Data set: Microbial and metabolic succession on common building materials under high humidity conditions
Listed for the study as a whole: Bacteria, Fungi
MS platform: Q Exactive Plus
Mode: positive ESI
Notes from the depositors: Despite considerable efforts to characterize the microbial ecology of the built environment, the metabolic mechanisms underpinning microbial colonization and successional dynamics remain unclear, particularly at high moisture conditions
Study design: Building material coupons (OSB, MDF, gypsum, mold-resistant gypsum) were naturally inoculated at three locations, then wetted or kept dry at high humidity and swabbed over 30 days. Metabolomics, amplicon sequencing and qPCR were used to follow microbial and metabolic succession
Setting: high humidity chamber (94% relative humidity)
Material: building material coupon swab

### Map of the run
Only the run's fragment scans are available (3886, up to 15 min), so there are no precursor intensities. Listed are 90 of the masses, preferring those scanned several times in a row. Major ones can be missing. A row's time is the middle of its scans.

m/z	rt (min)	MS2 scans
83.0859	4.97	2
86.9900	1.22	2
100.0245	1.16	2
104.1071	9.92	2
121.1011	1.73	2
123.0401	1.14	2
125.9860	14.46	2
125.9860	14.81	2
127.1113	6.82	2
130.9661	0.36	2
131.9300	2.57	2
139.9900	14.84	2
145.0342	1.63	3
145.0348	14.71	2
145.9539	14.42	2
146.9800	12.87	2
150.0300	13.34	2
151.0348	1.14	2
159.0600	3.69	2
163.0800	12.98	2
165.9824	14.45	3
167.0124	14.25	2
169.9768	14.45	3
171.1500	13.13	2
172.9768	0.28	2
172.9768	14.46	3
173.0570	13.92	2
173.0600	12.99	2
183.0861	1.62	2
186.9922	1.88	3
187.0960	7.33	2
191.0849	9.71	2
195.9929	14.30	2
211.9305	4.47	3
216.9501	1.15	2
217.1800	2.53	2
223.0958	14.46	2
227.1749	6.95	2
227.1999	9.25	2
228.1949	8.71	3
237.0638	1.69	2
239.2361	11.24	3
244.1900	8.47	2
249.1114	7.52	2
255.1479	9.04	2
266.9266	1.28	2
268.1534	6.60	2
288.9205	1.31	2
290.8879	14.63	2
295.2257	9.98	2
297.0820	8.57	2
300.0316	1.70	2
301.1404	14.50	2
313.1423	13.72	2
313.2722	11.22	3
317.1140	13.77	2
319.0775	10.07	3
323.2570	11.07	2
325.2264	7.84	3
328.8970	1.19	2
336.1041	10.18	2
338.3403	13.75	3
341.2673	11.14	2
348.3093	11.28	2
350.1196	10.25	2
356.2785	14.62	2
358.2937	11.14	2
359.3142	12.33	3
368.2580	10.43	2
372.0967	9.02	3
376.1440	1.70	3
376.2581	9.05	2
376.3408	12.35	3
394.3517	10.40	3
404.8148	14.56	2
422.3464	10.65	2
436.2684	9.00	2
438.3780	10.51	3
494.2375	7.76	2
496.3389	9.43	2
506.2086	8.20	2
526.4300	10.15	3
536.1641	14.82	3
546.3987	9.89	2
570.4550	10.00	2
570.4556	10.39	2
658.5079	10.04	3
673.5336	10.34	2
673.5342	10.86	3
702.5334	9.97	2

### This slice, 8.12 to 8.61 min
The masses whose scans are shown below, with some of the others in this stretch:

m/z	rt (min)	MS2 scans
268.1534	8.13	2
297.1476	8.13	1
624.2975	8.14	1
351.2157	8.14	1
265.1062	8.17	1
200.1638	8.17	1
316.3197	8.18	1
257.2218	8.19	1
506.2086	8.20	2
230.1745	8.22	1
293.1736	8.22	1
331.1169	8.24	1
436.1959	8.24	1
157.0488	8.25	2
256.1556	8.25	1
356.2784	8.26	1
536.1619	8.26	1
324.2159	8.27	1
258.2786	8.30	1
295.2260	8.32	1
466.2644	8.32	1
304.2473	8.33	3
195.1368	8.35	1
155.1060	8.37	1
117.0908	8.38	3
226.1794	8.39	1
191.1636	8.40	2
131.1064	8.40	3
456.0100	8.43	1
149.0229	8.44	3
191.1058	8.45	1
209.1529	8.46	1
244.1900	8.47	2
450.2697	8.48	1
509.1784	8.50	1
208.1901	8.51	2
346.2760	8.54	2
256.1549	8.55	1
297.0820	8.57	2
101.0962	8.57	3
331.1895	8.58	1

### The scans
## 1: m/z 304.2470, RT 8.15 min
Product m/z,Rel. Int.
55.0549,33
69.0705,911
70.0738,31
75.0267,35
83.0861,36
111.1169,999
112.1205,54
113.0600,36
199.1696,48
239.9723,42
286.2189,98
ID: Likely 2,2,4-Trimethyl-1,3-pentadienol diisobutyrate, CC(C)C(=O)OCC(C)(C)C(OC(=O)C(C)C)C(C)C (C16H30O4, [M+NH4]+). Confidence 0.88. Class: Carboxylic acids and derivatives.
Candidates for C16H30O4 [M+NH4]+, with the chance of each: 2,2,4-Trimethyl-1,3-pentadienol diisobutyrate, CC(C)C(=O)OCC(C)(C)C(OC(=O)C(C)C)C(C)C, p=88%; none of these, p=12%
Peak assignments: m/z 199.1696 C12H23O2+; m/z 111.1169 C8H15+; m/z 69.0705 C5H9+

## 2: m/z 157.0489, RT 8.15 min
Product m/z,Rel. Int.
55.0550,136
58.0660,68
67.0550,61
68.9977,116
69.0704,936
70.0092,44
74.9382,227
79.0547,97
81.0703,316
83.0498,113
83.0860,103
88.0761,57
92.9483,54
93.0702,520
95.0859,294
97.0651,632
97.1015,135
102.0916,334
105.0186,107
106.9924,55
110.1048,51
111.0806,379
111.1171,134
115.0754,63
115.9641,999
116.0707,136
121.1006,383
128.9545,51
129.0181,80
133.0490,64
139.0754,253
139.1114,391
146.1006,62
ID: Best ion formula, uncertain: C7H9O4+. A better scan would help confirm this. Some main peaks are unassigned, so the spectrum may be mixed.

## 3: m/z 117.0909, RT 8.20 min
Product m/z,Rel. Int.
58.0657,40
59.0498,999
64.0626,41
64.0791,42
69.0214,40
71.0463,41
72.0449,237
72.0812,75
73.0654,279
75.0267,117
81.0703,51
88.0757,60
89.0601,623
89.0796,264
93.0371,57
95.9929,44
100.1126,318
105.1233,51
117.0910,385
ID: Best ion formula, uncertain: C6H13O2+. Confidence 0.76.
Peak assignments: m/z 117.0910 C6H13O2+ (precursor); m/z 89.0601 C4H9O2+; m/z 81.0703 C6H9+; m/z 73.0654 C4H9O+; m/z 59.0498 C3H7O+

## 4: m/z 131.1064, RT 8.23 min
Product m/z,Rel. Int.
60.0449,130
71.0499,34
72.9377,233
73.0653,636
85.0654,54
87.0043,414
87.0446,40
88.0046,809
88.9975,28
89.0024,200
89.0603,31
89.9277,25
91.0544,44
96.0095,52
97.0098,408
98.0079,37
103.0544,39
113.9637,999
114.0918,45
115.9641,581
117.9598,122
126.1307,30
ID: Likely formula C7H14O2 ([M+H]+, ion C7H15O2+). Some main peaks are unassigned, so the spectrum may be mixed.

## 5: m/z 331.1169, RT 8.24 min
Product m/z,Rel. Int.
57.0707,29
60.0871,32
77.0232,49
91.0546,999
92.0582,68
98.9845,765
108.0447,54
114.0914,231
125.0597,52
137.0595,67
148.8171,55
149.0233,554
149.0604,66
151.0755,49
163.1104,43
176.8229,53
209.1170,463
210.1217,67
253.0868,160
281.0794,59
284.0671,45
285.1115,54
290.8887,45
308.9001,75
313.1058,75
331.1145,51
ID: Likely formula C18H18O6 ([M+H]+, ion C18H19O6+). A better scan would help confirm this. Confidence 0.91.
Peak assignments: m/z 331.1145 C18H19O6+ (precursor); m/z 313.1058 C18H17O5+; m/z 285.1115 C17H17O4+; m/z 281.0794 C17H13O4+; m/z 253.0868 C16H13O3+; m/z 151.0755 C9H11O2+; m/z 149.0604 C9H9O2+; m/z 149.0233 C8H5O3+; m/z 137.0595 C8H9O2+; m/z 125.0597 C7H9O2+; m/z 91.0546 C7H7+; m/z 77.0232 C2H5O3+

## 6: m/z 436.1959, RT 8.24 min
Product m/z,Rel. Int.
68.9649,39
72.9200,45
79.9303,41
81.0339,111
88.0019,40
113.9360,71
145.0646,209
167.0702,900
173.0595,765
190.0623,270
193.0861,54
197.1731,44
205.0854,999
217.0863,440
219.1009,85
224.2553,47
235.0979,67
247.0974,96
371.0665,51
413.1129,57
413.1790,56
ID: Likely formula C22H26O8 ([M+NH4]+, ion C22H30NO8+). Confidence 0.98. Class: Furanoid lignans.
Peak assignments: m/z 247.0974 C14H15O4+; m/z 219.1009 C13H15O3+; m/z 217.0863 C13H13O3+; m/z 205.0854 C12H13O3+; m/z 193.0861 C11H13O3+; m/z 190.0623 C11H10O3+•; m/z 173.0595 C11H9O2+; m/z 167.0702 C9H11O3+; m/z 145.0646 C10H9O+; m/z 81.0339 C5H5O+

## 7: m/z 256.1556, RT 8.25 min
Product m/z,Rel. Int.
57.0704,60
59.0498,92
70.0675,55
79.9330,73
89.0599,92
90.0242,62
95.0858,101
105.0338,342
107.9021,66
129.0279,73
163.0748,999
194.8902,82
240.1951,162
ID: Low-mass fragments fit 95.0858 C7H11+, 89.0599 C4H9O2+, 59.0498 C3H7O+, 57.0704 C4H9+.

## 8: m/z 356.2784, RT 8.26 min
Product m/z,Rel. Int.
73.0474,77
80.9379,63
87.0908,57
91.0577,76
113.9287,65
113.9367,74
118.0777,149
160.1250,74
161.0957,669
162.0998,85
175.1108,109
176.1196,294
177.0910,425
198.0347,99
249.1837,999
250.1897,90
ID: Best ion formula, uncertain: C20H38NO4+. This ion alone may not settle the call. Confidence 0.77.
Peak assignments: m/z 177.0910 C11H13O2+; m/z 176.1196 C12H16O+•; m/z 175.1108 C12H15O+; m/z 161.0957 C11H13O+; m/z 118.0777 C9H10+•

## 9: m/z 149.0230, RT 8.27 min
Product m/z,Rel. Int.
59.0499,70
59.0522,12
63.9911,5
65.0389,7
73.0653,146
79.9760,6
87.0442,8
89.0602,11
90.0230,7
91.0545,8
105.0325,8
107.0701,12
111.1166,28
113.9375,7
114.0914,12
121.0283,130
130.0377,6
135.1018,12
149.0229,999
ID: Best ion formula, uncertain: C8H5O3+. A better scan would help confirm this.

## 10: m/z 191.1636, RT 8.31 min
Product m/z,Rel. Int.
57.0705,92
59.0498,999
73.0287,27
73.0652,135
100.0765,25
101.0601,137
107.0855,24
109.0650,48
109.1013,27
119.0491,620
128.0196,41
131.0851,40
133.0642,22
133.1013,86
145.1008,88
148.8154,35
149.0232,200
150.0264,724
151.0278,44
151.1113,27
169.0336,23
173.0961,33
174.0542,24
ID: Best ion formula, uncertain: C10H23O3+. Some main peaks are unassigned, so the spectrum may be mixed.

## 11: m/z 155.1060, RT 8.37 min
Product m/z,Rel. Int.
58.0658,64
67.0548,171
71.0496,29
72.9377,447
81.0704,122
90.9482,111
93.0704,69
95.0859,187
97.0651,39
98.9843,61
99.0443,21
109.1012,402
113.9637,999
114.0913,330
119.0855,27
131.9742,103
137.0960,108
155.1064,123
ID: Likely formula C9H14O2 ([M+H]+, ion C9H15O2+). Some main peaks are unassigned, so the spectrum may be mixed.

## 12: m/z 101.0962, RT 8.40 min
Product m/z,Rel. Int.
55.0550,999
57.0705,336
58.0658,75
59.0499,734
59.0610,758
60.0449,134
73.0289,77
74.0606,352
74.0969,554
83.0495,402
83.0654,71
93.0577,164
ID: Likely formula C6H12O ([M+H]+, ion C6H13O+).

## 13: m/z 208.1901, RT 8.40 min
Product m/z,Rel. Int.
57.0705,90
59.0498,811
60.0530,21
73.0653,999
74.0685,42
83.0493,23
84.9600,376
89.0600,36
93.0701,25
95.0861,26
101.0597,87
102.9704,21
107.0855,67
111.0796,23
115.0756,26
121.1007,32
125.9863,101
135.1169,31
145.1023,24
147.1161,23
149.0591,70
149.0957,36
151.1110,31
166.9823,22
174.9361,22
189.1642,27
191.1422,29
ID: Likely formula C10H22O3 ([M+NH4]+, ion C10H26NO3+). Confidence 0.79. Class: Organooxygen compounds.
Peak assignments: m/z 107.0855 C8H11+; m/z 101.0597 C5H9O2+; m/z 73.0653 C4H9O+; m/z 59.0498 C3H7O+; m/z 57.0705 C4H9+

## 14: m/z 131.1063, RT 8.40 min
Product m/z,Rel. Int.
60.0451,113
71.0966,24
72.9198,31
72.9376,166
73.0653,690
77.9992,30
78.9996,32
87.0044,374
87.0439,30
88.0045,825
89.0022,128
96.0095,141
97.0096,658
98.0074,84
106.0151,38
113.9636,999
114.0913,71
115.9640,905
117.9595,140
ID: Likely formula C7H14O2 ([M+H]+, ion C7H15O2+). Some main peaks are unassigned, so the spectrum may be mixed.

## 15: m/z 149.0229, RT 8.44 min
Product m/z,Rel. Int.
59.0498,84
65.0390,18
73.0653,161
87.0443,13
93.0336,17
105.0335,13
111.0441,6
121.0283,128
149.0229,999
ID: The ion is C8H5O3+.

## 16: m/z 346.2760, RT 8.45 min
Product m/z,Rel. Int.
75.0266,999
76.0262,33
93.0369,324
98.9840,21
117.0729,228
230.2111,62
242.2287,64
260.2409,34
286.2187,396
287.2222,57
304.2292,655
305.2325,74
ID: Ranked ion formulas (unconfirmed): C19H40NO2S+, score 0.23. Neutral losses: C3H6 to 304.2292.

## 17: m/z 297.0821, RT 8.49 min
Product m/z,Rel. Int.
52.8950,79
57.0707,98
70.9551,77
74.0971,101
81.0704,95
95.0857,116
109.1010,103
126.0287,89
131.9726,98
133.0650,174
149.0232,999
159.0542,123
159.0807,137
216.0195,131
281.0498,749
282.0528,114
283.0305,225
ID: Likely siloxane background ion. A better scan would help confirm this. Confidence 0.93.

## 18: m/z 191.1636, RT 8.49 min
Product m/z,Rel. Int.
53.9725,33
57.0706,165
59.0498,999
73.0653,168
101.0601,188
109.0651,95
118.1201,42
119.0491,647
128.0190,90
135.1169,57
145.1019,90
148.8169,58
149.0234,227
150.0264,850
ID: Best ion formula, uncertain: C10H23O3+. Some main peaks are unassigned, so the spectrum may be mixed.

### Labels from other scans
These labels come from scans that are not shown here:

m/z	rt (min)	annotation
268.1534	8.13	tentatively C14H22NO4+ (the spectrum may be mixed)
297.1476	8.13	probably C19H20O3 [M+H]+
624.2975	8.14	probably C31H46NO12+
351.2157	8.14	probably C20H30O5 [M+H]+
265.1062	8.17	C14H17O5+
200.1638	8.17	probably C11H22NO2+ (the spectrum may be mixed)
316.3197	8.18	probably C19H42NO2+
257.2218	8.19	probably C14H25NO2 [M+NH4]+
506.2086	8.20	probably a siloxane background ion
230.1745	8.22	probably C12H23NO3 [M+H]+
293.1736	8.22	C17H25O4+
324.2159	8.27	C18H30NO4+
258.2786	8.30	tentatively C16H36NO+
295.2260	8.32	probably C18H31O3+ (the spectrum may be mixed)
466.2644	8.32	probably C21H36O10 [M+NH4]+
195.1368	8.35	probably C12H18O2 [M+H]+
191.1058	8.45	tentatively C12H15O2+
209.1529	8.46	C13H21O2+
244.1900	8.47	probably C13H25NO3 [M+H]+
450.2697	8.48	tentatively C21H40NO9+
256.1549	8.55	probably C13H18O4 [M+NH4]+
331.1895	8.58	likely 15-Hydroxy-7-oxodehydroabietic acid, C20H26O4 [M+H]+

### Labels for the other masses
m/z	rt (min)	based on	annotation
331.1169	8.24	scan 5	probably C18H18O6 [M+H]+
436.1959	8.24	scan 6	probably C22H26O8 [M+NH4]+
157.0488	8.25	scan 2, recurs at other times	tentatively C7H9O4+ (the spectrum may be mixed) (perhaps background, or a peak's tail)
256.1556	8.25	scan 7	no label
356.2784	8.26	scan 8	tentatively C20H38NO4+
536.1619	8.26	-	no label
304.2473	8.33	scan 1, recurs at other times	likely 2,2,4-Trimethyl-1,3-pentadienol diisobutyrate, C16H30O4 [M+NH4]+, usually a lab contaminant (perhaps background, or a peak's tail)
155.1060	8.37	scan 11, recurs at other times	probably C9H14O2 [M+H]+ (the spectrum may be mixed) (perhaps background, or a peak's tail)
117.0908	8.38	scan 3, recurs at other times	tentatively C6H13O2+ (perhaps background, or a peak's tail)
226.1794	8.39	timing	probably [M+H-H2O]+ of the molecule that gives 244.1900 (C13H25NO3)
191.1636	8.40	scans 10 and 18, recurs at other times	tentatively C10H23O3+ (the spectrum may be mixed) (perhaps background, or a peak's tail)
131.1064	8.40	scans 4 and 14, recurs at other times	probably C7H14O2 [M+H]+ (the spectrum may be mixed) (perhaps background, or a peak's tail)
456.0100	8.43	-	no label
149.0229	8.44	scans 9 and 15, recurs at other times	tentatively C8H5O3+ (perhaps background, or a peak's tail)
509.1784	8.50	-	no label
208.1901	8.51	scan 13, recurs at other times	probably C10H22O3 [M+NH4]+ (perhaps background, or a peak's tail)
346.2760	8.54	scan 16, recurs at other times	no label (perhaps background, or a peak's tail)
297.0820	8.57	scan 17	probably a siloxane background ion
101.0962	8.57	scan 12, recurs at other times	probably C6H12O [M+H]+ (perhaps background, or a peak's tail)

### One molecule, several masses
- At 8.47 min, 2 masses probably come from one molecule, C13H25NO3: 244.1900 [M+H]+ and 226.1794 [M+H-H2O]+.